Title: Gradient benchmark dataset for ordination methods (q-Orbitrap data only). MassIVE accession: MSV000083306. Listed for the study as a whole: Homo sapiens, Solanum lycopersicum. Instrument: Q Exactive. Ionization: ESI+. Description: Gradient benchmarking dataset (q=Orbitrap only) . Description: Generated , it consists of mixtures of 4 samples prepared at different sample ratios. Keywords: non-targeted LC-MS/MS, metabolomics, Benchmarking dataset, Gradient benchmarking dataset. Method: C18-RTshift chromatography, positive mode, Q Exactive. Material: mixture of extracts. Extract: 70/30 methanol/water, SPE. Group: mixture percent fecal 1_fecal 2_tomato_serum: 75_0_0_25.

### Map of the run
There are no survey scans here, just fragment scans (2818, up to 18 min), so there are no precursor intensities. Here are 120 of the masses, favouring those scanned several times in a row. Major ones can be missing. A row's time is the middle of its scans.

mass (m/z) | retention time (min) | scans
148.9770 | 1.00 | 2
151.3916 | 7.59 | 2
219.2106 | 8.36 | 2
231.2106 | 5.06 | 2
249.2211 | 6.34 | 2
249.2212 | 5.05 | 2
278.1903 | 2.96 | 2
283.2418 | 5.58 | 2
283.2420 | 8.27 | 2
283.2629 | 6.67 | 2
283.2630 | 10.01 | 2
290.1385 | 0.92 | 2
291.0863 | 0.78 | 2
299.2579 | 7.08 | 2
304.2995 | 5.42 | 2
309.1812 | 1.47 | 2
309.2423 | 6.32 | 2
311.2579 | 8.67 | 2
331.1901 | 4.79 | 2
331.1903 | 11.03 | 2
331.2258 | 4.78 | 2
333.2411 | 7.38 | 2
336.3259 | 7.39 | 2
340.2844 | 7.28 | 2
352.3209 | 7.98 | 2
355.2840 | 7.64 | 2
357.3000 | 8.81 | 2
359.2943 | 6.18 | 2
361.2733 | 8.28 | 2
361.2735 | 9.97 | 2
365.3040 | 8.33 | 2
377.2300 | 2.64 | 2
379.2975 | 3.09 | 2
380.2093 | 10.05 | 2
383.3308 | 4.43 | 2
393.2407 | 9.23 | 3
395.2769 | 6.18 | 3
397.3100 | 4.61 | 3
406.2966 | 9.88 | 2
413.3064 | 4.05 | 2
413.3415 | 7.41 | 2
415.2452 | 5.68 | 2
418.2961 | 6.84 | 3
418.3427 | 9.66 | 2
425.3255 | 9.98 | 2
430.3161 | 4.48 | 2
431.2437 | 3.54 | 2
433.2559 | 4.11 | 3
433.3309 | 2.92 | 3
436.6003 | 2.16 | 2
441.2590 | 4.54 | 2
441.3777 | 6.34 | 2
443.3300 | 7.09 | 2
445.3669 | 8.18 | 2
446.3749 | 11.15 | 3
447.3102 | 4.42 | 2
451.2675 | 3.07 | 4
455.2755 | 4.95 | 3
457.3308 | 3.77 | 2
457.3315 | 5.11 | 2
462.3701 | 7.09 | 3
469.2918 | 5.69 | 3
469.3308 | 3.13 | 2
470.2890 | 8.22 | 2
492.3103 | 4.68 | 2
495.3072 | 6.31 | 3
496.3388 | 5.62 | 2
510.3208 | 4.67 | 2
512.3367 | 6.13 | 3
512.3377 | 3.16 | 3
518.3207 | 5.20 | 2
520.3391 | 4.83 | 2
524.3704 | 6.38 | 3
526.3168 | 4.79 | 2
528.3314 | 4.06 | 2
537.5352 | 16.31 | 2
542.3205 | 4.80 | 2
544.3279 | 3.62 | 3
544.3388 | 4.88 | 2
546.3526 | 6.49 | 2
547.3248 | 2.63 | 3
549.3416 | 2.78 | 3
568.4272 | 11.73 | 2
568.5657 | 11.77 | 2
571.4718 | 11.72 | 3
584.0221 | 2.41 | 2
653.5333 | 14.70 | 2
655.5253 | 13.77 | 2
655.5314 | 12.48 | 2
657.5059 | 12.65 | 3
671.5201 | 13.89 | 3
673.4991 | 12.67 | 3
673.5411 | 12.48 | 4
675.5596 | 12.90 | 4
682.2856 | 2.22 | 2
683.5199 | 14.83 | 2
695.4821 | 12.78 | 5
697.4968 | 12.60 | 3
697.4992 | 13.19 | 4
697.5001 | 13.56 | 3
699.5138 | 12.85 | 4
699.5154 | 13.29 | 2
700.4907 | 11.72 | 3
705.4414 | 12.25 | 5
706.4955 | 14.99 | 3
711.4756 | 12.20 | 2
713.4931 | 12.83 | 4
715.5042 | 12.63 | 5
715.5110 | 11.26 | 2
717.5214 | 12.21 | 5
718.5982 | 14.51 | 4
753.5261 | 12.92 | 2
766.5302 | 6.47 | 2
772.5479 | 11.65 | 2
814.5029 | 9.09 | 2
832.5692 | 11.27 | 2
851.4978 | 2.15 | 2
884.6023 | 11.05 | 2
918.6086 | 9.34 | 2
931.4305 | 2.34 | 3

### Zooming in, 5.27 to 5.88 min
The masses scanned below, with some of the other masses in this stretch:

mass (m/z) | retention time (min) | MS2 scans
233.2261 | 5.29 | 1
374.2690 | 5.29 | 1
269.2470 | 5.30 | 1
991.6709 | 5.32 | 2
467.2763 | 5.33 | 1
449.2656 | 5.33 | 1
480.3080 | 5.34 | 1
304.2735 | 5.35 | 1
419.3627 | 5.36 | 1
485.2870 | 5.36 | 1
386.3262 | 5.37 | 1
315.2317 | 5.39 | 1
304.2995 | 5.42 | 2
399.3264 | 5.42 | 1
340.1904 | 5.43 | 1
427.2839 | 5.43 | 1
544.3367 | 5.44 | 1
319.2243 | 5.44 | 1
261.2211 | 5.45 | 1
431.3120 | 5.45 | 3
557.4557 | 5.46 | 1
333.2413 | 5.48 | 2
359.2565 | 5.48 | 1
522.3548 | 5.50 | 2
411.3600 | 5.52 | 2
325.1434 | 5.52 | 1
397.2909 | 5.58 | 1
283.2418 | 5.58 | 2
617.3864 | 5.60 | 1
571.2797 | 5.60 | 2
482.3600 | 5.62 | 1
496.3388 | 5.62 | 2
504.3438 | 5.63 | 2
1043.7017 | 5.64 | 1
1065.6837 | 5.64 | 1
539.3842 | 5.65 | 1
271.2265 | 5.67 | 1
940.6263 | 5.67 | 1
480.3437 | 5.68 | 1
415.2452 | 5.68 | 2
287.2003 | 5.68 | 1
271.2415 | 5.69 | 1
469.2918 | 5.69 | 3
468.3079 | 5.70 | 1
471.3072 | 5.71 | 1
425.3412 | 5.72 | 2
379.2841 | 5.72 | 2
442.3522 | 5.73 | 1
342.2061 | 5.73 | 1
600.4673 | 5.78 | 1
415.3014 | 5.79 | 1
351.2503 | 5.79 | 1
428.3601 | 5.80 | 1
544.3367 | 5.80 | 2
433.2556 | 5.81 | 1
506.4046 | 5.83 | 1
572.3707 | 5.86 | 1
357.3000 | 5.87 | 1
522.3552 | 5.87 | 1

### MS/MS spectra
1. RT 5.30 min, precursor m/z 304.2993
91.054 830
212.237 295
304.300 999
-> Tentatively Benzododecinium, CCCCCCCCCCCC[N+](C)(C)Cc1ccccc1 or a related isomer (C21H38N, [M]+). (p = 0.69). Likely class: Benzene and substituted derivatives.
Peaks: 91.054 C7H7+; 212.237 C14H30N+ (loss of C7H8); 304.300 C21H38N+ precursor

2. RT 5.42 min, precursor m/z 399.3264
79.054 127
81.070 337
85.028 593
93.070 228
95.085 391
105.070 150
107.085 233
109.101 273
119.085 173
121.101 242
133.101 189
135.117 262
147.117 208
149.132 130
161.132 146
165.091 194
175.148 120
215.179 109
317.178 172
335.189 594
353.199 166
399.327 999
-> Ion formula C27H43O2+; adduct and structure open. (p = 0.99). Likely class: Steroids and steroid derivatives.
Structure candidates, most likely first: 3-hydroxy-5-cholestenoic acid, CC(CCCC(C)C1CCC2C3CC=C4CC(O)CCC4(C)C3CCC12C)C(=O)O as [M+H-H2O]+ (0.10); 3beta,7beta-Dihydroxy-5beta-cholestan-26-oic acid, CC(CCCC(C)C1CCC2C3C(O)CC4CC(O)CCC4(C)C3CCC12C)C(=O)O as [M+H-2H2O]+ (0.03); other (0.87)
Peaks: 79.054 C6H7+; 81.070 C6H9+; 85.028 C4H5O2+; 93.070 C7H9+; 95.085 C7H11+; 105.070 C8H9+; 107.085 C8H11+; 109.101 C8H13+; 119.085 C9H11+; 147.117 C11H15+; 149.132 C11H17+; 161.132 C12H17+; 165.091 C10H13O2+; 175.148 C13H19+; 215.179 C16H23+ (loss of C11H20O2); 399.327 C27H43O2+ precursor

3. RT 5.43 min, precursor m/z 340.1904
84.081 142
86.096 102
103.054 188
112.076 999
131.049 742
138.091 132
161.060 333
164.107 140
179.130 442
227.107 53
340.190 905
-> Ion formula C21H26NO3+; adduct and structure open. (p = 0.99). Likely class: Benzodioxoles.
Peaks: 84.081 C5H10N+; 86.096 C5H12N+; 103.054 C8H7+; 112.076 C6H10NO+; 131.049 C9H7O+; 138.091 C8H12NO+; 161.060 C10H9O2+ (loss of C11H17NO); 164.107 C10H14NO+ (loss of C11H12O2); 179.130 C11H17NO+•; 227.107 C15H15O2+ (loss of C6H11NO); 340.190 C21H26NO3+ precursor

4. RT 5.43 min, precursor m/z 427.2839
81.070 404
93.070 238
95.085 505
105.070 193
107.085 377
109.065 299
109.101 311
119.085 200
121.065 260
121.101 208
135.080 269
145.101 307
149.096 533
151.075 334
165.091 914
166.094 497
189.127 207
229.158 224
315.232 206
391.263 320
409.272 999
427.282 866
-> Tentative composition C27H39O4+. (p = 0.76).
Peaks: 81.070 C6H9+; 93.070 C7H9+; 95.085 C7H11+; 105.070 C8H9+; 107.085 C8H11+; 109.065 C7H9O+; 109.101 C8H13+; 119.085 C9H11+; 121.065 C8H9O+; 135.080 C9H11O+; 145.101 C11H13+; 149.096 C10H13O+; 151.075 C9H11O2+; 165.091 C10H13O2+; 189.127 C13H17O+; 229.158 C16H21O+ (loss of C11H18O3); 315.232 C21H31O2+ (loss of C6H8O2); 391.263 C27H35O2+ (loss of 2 H2O); 427.282 C27H39O4+ precursor

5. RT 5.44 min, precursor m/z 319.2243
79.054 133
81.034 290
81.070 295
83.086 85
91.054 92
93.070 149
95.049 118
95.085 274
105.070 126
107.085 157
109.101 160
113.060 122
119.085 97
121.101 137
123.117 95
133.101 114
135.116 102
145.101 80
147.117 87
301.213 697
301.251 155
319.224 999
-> Tentative composition C18H32NaO3+. (p = 0.66).
Peaks: 79.054 C6H7+; 81.034 C5H5O+; 81.070 C6H9+; 83.086 C6H11+; 91.054 C7H7+; 93.070 C7H9+; 95.049 C6H7O+; 95.085 C7H11+; 105.070 C8H9+; 107.085 C8H11+; 109.101 C8H13+; 113.060 C6H9O2+; 119.085 C9H11+; 145.101 C11H13+; 147.117 C11H15+; 301.213 C18H30NaO2+ (loss of H2O); 319.224 C18H32NaO3+ precursor

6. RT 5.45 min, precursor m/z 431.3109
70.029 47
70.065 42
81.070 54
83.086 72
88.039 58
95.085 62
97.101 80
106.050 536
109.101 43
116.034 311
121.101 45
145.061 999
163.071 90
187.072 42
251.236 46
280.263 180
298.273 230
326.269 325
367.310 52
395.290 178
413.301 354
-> C22H43N2O6+; most likely C22H42N2O6 as [M+H]+. No structure assigned. (p = 0.98). Likely class: Carboxylic acids and derivatives.
Peaks: 70.029 C3H4NO+; 70.065 C4H8N+; 81.070 C6H9+; 83.086 C6H11+; 88.039 C3H6NO2+; 95.085 C7H11+; 97.101 C7H13+; 106.050 C3H8NO3+; 109.101 C8H13+; 116.034 C4H6NO3+; 145.061 C5H9N2O3+; 163.071 C5H11N2O4+; 187.072 C7H11N2O4+; 251.236 C17H31O+ (loss of C5H12N2O5); 280.263 C18H34NO+ (loss of C4H9NO5); 298.273 C18H36NO2+ (loss of C4H7NO4); 326.269 C19H36NO3+ (loss of C3H7NO3); 395.290 C22H39N2O4+ (loss of 2 H2O); 413.301 C22H41N2O5+ (loss of H2O)

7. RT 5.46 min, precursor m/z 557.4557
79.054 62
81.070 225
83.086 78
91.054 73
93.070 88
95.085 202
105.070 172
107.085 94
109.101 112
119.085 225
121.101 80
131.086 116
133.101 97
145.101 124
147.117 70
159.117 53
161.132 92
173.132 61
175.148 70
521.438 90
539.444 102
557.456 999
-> Tentative composition C36H61O4+. (p = 0.70).
Peaks: 79.054 C6H7+; 81.070 C6H9+; 83.086 C6H11+; 91.054 C7H7+; 93.070 C7H9+; 95.085 C7H11+; 105.070 C8H9+; 107.085 C8H11+; 109.101 C8H13+; 119.085 C9H11+; 131.086 C10H11+; 145.101 C11H13+; 147.117 C11H15+; 159.117 C12H15+; 161.132 C12H17+; 173.132 C13H17+; 175.148 C13H19+; 539.444 C36H59O3+ (loss of H2O); 557.456 C36H61O4+ precursor

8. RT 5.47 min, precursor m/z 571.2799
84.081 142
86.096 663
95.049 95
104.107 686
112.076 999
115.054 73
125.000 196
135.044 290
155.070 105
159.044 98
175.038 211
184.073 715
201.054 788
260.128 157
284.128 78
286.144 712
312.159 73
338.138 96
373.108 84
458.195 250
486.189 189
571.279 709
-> Possibly a dimer of the ion at 286.144. Fragments with one fitting formula: 155.070 C8H11O3+, 115.054 C9H7+, 112.076 C6H10NO+, 104.107 C5H14NO+, 95.049 C6H7O+, 86.096 C5H12N+, 84.081 C5H10N+. Commonly read as 104.107 (choline), though other structures fit. Tentative formulas, best first: C34H39N2O6+, score 0.38.

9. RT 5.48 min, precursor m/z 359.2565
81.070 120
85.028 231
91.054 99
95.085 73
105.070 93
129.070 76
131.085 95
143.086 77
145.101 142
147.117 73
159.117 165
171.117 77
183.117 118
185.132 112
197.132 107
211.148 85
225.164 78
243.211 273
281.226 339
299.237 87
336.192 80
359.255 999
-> [M+H]+ of C23H34O3. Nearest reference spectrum Pregnenolone acetate, CC(=O)OC1CCC2(C)C(=CCC3C2CCC2(C)C(C(C)=O)CCC32)C1; the fit is partial, so an isomer is as likely. Belongs to Lipids and lipid-like molecules / Steroids and steroid derivatives.
Peaks: 81.070 C6H9+; 91.054 C7H7+; 95.085 C7H11+; 105.070 C8H9+; 129.070 C10H9+; 131.085 C10H11+; 143.086 C11H11+; 145.101 C11H13+; 147.117 C11H15+; 159.117 C12H15+; 171.117 C13H15+ (loss of C10H20O3); 183.117 C14H15+ (loss of C9H20O3); 185.132 C14H17+ (loss of C9H18O3); 197.132 C15H17+ (loss of C8H18O3); 211.148 C16H19+ (loss of C7H16O3); 225.164 C17H21+ (loss of C6H14O3); 281.226 C21H29+ (loss of C2H6O3); 299.237 C21H31O+ (loss of C2H4O2); 359.255 C23H35O3+ precursor

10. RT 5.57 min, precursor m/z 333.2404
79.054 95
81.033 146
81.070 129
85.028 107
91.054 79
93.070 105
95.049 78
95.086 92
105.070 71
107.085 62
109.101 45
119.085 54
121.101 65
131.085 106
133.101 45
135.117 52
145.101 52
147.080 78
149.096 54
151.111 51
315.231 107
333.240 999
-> Fragments with one fitting formula: 151.111 C10H15O+, 149.096 C10H13O+, 145.101 C11H13+, 131.085 C10H11+, 119.085 C9H11+, 109.101 C8H13+, 107.085 C8H11+, 105.070 C8H9+, 95.086 C7H11+, 95.049 C6H7O+, 93.070 C7H9+, 91.054 C7H7+, 85.028 C4H5O2+, 81.070 C6H9+, 81.033 C5H5O+, 79.054 C6H7+. Commonly read as 91.054 (benzyl or tropylium), though other structures fit.

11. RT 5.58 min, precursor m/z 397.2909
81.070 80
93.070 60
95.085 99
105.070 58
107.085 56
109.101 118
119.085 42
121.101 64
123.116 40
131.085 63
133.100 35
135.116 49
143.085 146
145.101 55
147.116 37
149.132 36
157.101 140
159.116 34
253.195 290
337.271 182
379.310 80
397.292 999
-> Fragments with one fitting formula: 157.101 C12H13+, 145.101 C11H13+, 143.085 C11H11+, 131.085 C10H11+, 119.085 C9H11+, 109.101 C8H13+, 107.085 C8H11+, 105.070 C8H9+, 95.085 C7H11+, 93.070 C7H9+, 81.070 C6H9+.

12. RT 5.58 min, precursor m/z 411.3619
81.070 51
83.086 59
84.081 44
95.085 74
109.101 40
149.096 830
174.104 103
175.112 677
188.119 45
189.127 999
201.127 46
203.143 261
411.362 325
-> Tentatively CC(C)=CCCC(C)CCCC(C)=CCCC1(C)CCc2cc(C)c(C)c(C)c2O1 or a related isomer (C29H46O, [M+H]+). (p = 0.51). Likely class: Prenol lipids.
Structure candidates, most likely first: CC(C)=CCCC(C)CCCC(C)=CCCC1(C)CCc2cc(C)c(C)c(C)c2O1 as [M+H]+ (0.09); CC(C)=CCCC(C)CCCC(C)CCCC1(C)CCc2c(C)c(O)c(C)c(C)c2O1 as [M+H-H2O]+ (0.06); CC(C)=CCCC(C)CCCC(C)=CCCC1(C)CCc2c(C)cc(C)c(C)c2O1 as [M+H]+ (in silico) (0.03); other (0.82)
Peaks: 81.070 C6H9+; 83.086 C6H11+; 95.085 C7H11+; 109.101 C8H13+; 149.096 C10H13O+; 174.104 C12H14O+•; 175.112 C12H15O+; 189.127 C13H17O+; 201.127 C14H17O+; 203.143 C14H19O+; 411.362 C29H47O+ precursor

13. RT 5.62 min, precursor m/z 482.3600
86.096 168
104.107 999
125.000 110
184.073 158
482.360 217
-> Probably LPC O-16:0, C24H52NO6P, as [M+H]+. (p = 0.84).
Peaks: 86.096 C5H12N+; 104.107 C5H14NO+; 125.000 C2H6O4P+; 184.073 C5H15NO4P+; 482.360 C24H53NO6P+ precursor

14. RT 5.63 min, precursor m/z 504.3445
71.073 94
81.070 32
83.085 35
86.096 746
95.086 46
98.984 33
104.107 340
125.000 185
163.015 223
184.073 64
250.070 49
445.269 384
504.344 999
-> Comes out with scan 13, and together they fit one molecule, C24H52NO6P, as [M+H]+ there and [M+Na]+ here. A weak lead: LPC O-16:0, C24H52NO6P, [M+Na]+. This ion alone may not settle the call. (p = 0.68).
Peaks: 81.070 C6H9+; 83.085 C6H11+; 86.096 C5H12N+; 95.086 C7H11+; 104.107 C5H14NO+; 445.269 C21H43NaO6P+ (loss of C3H9N); 504.344 C24H52NNaO6P+ precursor

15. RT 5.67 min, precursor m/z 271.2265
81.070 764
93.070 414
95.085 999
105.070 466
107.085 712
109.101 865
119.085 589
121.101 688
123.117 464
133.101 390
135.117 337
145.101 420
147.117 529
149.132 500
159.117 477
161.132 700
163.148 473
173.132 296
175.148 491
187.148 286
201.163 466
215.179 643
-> Tentative composition C16H31O3+. (p = 0.85).
Peaks: 81.070 C6H9+ (loss of C10H22O3); 93.070 C7H9+; 95.085 C7H11+ (loss of C9H20O3); 105.070 C8H9+; 107.085 C8H11+; 109.101 C8H13+ (loss of C8H18O3); 119.085 C9H11+; 145.101 C11H13+; 147.117 C11H15+; 149.132 C11H17+; 173.132 C13H17+; 175.148 C13H19+; 187.148 C14H19+; 201.163 C15H21+

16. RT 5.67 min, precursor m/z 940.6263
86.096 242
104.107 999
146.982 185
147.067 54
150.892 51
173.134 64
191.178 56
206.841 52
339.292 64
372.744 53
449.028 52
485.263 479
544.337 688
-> Fragments with one fitting formula: 104.107 C5H14NO+, 86.096 C5H12N+. Commonly read as 104.107 (choline), 86.096 (leucine or isoleucine immonium), though other structures fit.

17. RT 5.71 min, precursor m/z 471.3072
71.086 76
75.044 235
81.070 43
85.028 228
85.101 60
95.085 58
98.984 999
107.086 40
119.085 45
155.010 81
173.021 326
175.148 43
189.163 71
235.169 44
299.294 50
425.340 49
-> A weak lead: LPG O-16:0, C22H47O8P, [M+H]+. (p = 0.64).
Peaks: 71.086 C5H11+; 75.044 C3H7O2+; 81.070 C6H9+; 85.028 C4H5O2+; 85.101 C6H13+; 95.085 C7H11+; 98.984 H4O4P+; 107.086 C8H11+; 119.085 C9H11+; 155.010 C3H8O5P+; 173.021 C3H10O6P+; 175.148 C13H19+; 189.163 C14H21+; 235.169 C15H23O2+; 299.294 C19H39O2+ (loss of C3H9O6P)

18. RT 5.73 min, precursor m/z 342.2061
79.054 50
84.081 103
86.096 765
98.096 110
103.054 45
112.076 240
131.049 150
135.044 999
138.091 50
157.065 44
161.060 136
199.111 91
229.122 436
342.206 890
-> [M+H]+, C21H27NO3, O=C(C=CCCCCC=Cc1ccc2c(c1)OCO2)N1CCCCC1, Pipernonaline [level 2]. Belongs to Organoheterocyclic compounds / Benzodioxoles.
Peaks: 79.054 C6H7+; 84.081 C5H10N+ tetrahydropyridinium (piperidine type); 86.096 C5H12N+ (piece *N1CCCCC1); 98.096 C6H12N+; 112.076 C6H10NO+ (piece *C(=O)N1CCCCC1); 131.049 C9H7O+; 135.044 C8H7O2+; 138.091 C8H12NO+ (piece *C=CC(=O)N1CCCCC1); 157.065 C11H9O+ (loss of C10H19NO2); 161.060 C10H9O2+ (piece *CC=Cc1ccc2c(c1)OCO2); 199.111 C14H15O+ (loss of C7H13NO2); 229.122 C15H17O2+ (piece *C=CCCCCC=Cc1ccc2c(c1)OCO2); 342.206 C21H28NO3+ precursor

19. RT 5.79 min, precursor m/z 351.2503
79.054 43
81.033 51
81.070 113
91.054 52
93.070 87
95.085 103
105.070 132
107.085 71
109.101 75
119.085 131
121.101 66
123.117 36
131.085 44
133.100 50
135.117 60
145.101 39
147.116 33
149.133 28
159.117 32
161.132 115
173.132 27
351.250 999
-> Fragments with one fitting formula: 149.133 C11H17+, 147.116 C11H15+, 145.101 C11H13+, 131.085 C10H11+, 119.085 C9H11+, 109.101 C8H13+, 107.085 C8H11+, 105.070 C8H9+, 95.085 C7H11+, 93.070 C7H9+, 91.054 C7H7+, 81.070 C6H9+, 81.033 C5H5O+, 79.054 C6H7+. Commonly read as 91.054 (benzyl or tropylium), though other structures fit. Tentative formulas, best first: C19H36NaO4+, score 0.16.

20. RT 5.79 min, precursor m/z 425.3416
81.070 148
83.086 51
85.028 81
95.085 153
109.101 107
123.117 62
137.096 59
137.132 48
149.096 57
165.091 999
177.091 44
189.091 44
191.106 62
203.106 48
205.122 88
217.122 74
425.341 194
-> Tentatively alpha-Tocotrienol, CC(C)=CCCC(C)=CCCC(C)=CCCC1(C)CCc2c(C)c(O)c(C)c(C)c2O1 or a related isomer (C29H44O2, [M+H]+). (p = 0.52). Likely class: Prenol lipids.
Structure candidates for C29H44O2 [M+H]+, most likely first: alpha-Tocotrienol, CC(C)=CCCC(C)=CCCC(C)=CCCC1(C)CCc2c(C)c(O)c(C)c(C)c2O1 (0.39); C=CC(=C(C)CCC=C(C)CCCC(C)C)C1(C)CCc2c(C)c(O)c(C)c(C)c2O1 (0.03); other (0.58)
Peaks: 81.070 C6H9+; 83.086 C6H11+; 85.028 C4H5O2+; 95.085 C7H11+; 109.101 C8H13+; 137.096 C9H13O+; 137.132 C10H17+; 149.096 C10H13O+; 165.091 C10H13O2+; 177.091 C11H13O2+; 189.091 C12H13O2+; 191.106 C12H15O2+; 203.106 C13H15O2+; 205.122 C13H17O2+; 217.122 C14H17O2+; 425.341 C29H45O2+ precursor

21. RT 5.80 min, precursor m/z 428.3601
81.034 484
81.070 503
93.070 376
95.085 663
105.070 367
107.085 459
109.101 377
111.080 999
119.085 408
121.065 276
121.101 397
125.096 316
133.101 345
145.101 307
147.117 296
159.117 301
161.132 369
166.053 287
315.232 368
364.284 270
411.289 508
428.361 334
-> Tentative composition C29H47O2+. The selected precursor is its M+1 isotope peak. (p = 0.85)

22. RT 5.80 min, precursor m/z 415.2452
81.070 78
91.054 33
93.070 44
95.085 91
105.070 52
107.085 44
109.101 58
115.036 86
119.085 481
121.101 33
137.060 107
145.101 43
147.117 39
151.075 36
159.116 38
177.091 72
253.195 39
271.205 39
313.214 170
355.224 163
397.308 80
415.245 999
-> C23H36NaO5+; most likely C23H36O5 as [M+Na]+. No structure assigned. (p = 0.74).
Peaks: 81.070 C6H9+; 91.054 C7H7+; 93.070 C7H9+; 95.085 C7H11+; 105.070 C8H9+; 107.085 C8H11+; 109.101 C8H13+; 115.036 C3H8NaO3+; 119.085 C9H11+; 137.060 C8H9O2+; 145.101 C11H13+; 147.117 C11H15+; 151.075 C9H11O2+; 159.116 C12H15+; 177.091 C11H13O2+; 253.195 C19H25+; 271.205 C19H27O+ (loss of C4H9NaO4); 313.214 C19H30NaO2+ (loss of C4H6O3); 355.224 C21H32NaO3+ (loss of C2H4O2); 415.245 C23H36NaO5+ precursor

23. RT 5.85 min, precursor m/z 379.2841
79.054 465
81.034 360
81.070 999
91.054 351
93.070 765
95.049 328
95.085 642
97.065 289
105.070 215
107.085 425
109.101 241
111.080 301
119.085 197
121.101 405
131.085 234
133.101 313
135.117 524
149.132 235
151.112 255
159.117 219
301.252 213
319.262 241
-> Ion formula C23H39O4+; adduct and structure open. (p = 0.99).
Peaks: 79.054 C6H7+; 81.034 C5H5O+; 81.070 C6H9+; 91.054 C7H7+; 93.070 C7H9+; 95.049 C6H7O+; 95.085 C7H11+; 97.065 C6H9O+; 105.070 C8H9+; 107.085 C8H11+; 109.101 C8H13+; 111.080 C7H11O+; 119.085 C9H11+; 131.085 C10H11+; 149.132 C11H17+; 151.112 C10H15O+; 159.117 C12H15+; 301.252 C21H33O+ (loss of C2H6O3); 319.262 C21H35O2+ (loss of C2H4O2)

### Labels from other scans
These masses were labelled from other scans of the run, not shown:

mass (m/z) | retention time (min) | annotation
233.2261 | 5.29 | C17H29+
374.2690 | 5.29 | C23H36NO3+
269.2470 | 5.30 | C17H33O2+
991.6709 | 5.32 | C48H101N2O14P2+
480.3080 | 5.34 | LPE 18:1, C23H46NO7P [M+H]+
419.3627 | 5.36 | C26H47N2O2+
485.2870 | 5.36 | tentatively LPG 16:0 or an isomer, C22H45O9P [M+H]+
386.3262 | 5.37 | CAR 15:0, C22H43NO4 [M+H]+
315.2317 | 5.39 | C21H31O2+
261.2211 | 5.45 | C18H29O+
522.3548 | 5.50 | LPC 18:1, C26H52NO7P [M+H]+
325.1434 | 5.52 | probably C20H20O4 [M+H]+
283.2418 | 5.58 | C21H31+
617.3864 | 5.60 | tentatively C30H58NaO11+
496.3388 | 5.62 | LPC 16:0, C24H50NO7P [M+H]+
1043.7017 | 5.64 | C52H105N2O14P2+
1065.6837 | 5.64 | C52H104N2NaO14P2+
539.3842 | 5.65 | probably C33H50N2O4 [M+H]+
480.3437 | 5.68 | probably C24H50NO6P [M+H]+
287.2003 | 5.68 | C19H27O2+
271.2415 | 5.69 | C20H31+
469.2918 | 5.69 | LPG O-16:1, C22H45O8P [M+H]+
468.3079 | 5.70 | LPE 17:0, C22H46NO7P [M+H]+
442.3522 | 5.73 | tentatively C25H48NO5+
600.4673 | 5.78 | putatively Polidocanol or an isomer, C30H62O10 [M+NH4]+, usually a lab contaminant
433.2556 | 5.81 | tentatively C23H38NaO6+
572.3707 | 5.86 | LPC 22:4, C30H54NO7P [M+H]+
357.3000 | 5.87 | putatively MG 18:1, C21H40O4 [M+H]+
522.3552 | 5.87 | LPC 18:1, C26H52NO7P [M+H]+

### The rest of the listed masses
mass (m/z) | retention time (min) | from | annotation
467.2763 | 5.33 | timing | probably [M+H-H2O]+ of the molecule that gives 485.2870 (tentatively LPG 16:0 or an isomer)
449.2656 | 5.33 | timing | probably [M+H-2H2O]+ of the molecule that gives 485.2870 (tentatively LPG 16:0 or an isomer)
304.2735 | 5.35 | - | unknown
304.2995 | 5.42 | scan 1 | tentatively Benzododecinium or an isomer, C21H38N [M]+, usually a lab contaminant
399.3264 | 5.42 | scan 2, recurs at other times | C27H43O2+ (perhaps background, or a peak's tail)
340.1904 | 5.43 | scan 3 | C21H26NO3+
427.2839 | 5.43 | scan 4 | tentatively C27H39O4+
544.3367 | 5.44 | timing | probably [M+Na]+ of the molecule that gives 522.3548 (LPC 18:1)
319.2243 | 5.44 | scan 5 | tentatively C18H32NaO3+
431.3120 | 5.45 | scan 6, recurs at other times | probably C22H42N2O6 [M+H]+ (perhaps background, or a peak's tail)
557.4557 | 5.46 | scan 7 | tentatively C36H61O4+
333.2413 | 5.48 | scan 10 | unknown
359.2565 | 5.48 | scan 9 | tentatively Pregnenolone acetate or an isomer, C23H34O3 [M+H]+
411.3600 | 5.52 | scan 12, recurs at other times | tentatively CC(C)=CCCC(C)CCCC(C)=CCCC1(C)CCc2cc(C)c(C)c(C)c2O1 or an isomer, C29H46O [M+H]+ (perhaps background, or a peak's tail)
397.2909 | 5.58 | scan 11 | unknown
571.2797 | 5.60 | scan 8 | unknown
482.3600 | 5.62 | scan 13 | likely LPC O-16:0, C24H52NO6P [M+H]+
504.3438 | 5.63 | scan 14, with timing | probably [M+Na]+ of the molecule that gives 482.3600 (likely LPC O-16:0)
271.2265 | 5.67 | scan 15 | tentatively C16H31O3+
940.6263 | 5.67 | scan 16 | unknown
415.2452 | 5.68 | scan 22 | probably C23H36O5 [M+Na]+
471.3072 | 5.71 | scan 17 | tentatively LPG O-16:0, C22H47O8P [M+H]+
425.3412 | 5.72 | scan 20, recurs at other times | tentatively alpha-Tocotrienol or an isomer, C29H44O2 [M+H]+ (perhaps background, or a peak's tail)
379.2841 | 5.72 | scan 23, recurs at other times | C23H39O4+ (perhaps background, or a peak's tail)
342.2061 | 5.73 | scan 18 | putatively Pipernonaline, C21H27NO3 [M+H]+
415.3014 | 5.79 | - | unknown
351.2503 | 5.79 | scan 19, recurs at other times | unknown (perhaps background, or a peak's tail)
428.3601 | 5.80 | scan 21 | perhaps an isotope peak of C29H47O2+
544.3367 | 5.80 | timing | probably [M+Na]+ of the molecule that gives 522.3552 (LPC 18:1)
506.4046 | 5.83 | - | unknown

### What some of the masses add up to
- At 5.36 min, 3 masses probably come from one molecule, tentatively LPG 16:0 or an isomer (C22H45O9P): 485.2870 [M+H]+, 467.2763 [M+H-H2O]+ and 449.2656 [M+H-2H2O]+.
- At 5.50 min, 2 masses probably come from one molecule, LPC 18:1 (C26H52NO7P): 522.3548 [M+H]+ and 544.3367 [M+Na]+.
- At 5.62 min, 2 masses probably come from one molecule, likely LPC O-16:0 (C24H52NO6P): 482.3600 [M+H]+ and 504.3438 [M+Na]+.
- At 5.87 min, 2 masses probably come from one molecule, LPC 18:1 (C26H52NO7P): 522.3552 [M+H]+ and 544.3367 [M+Na]+.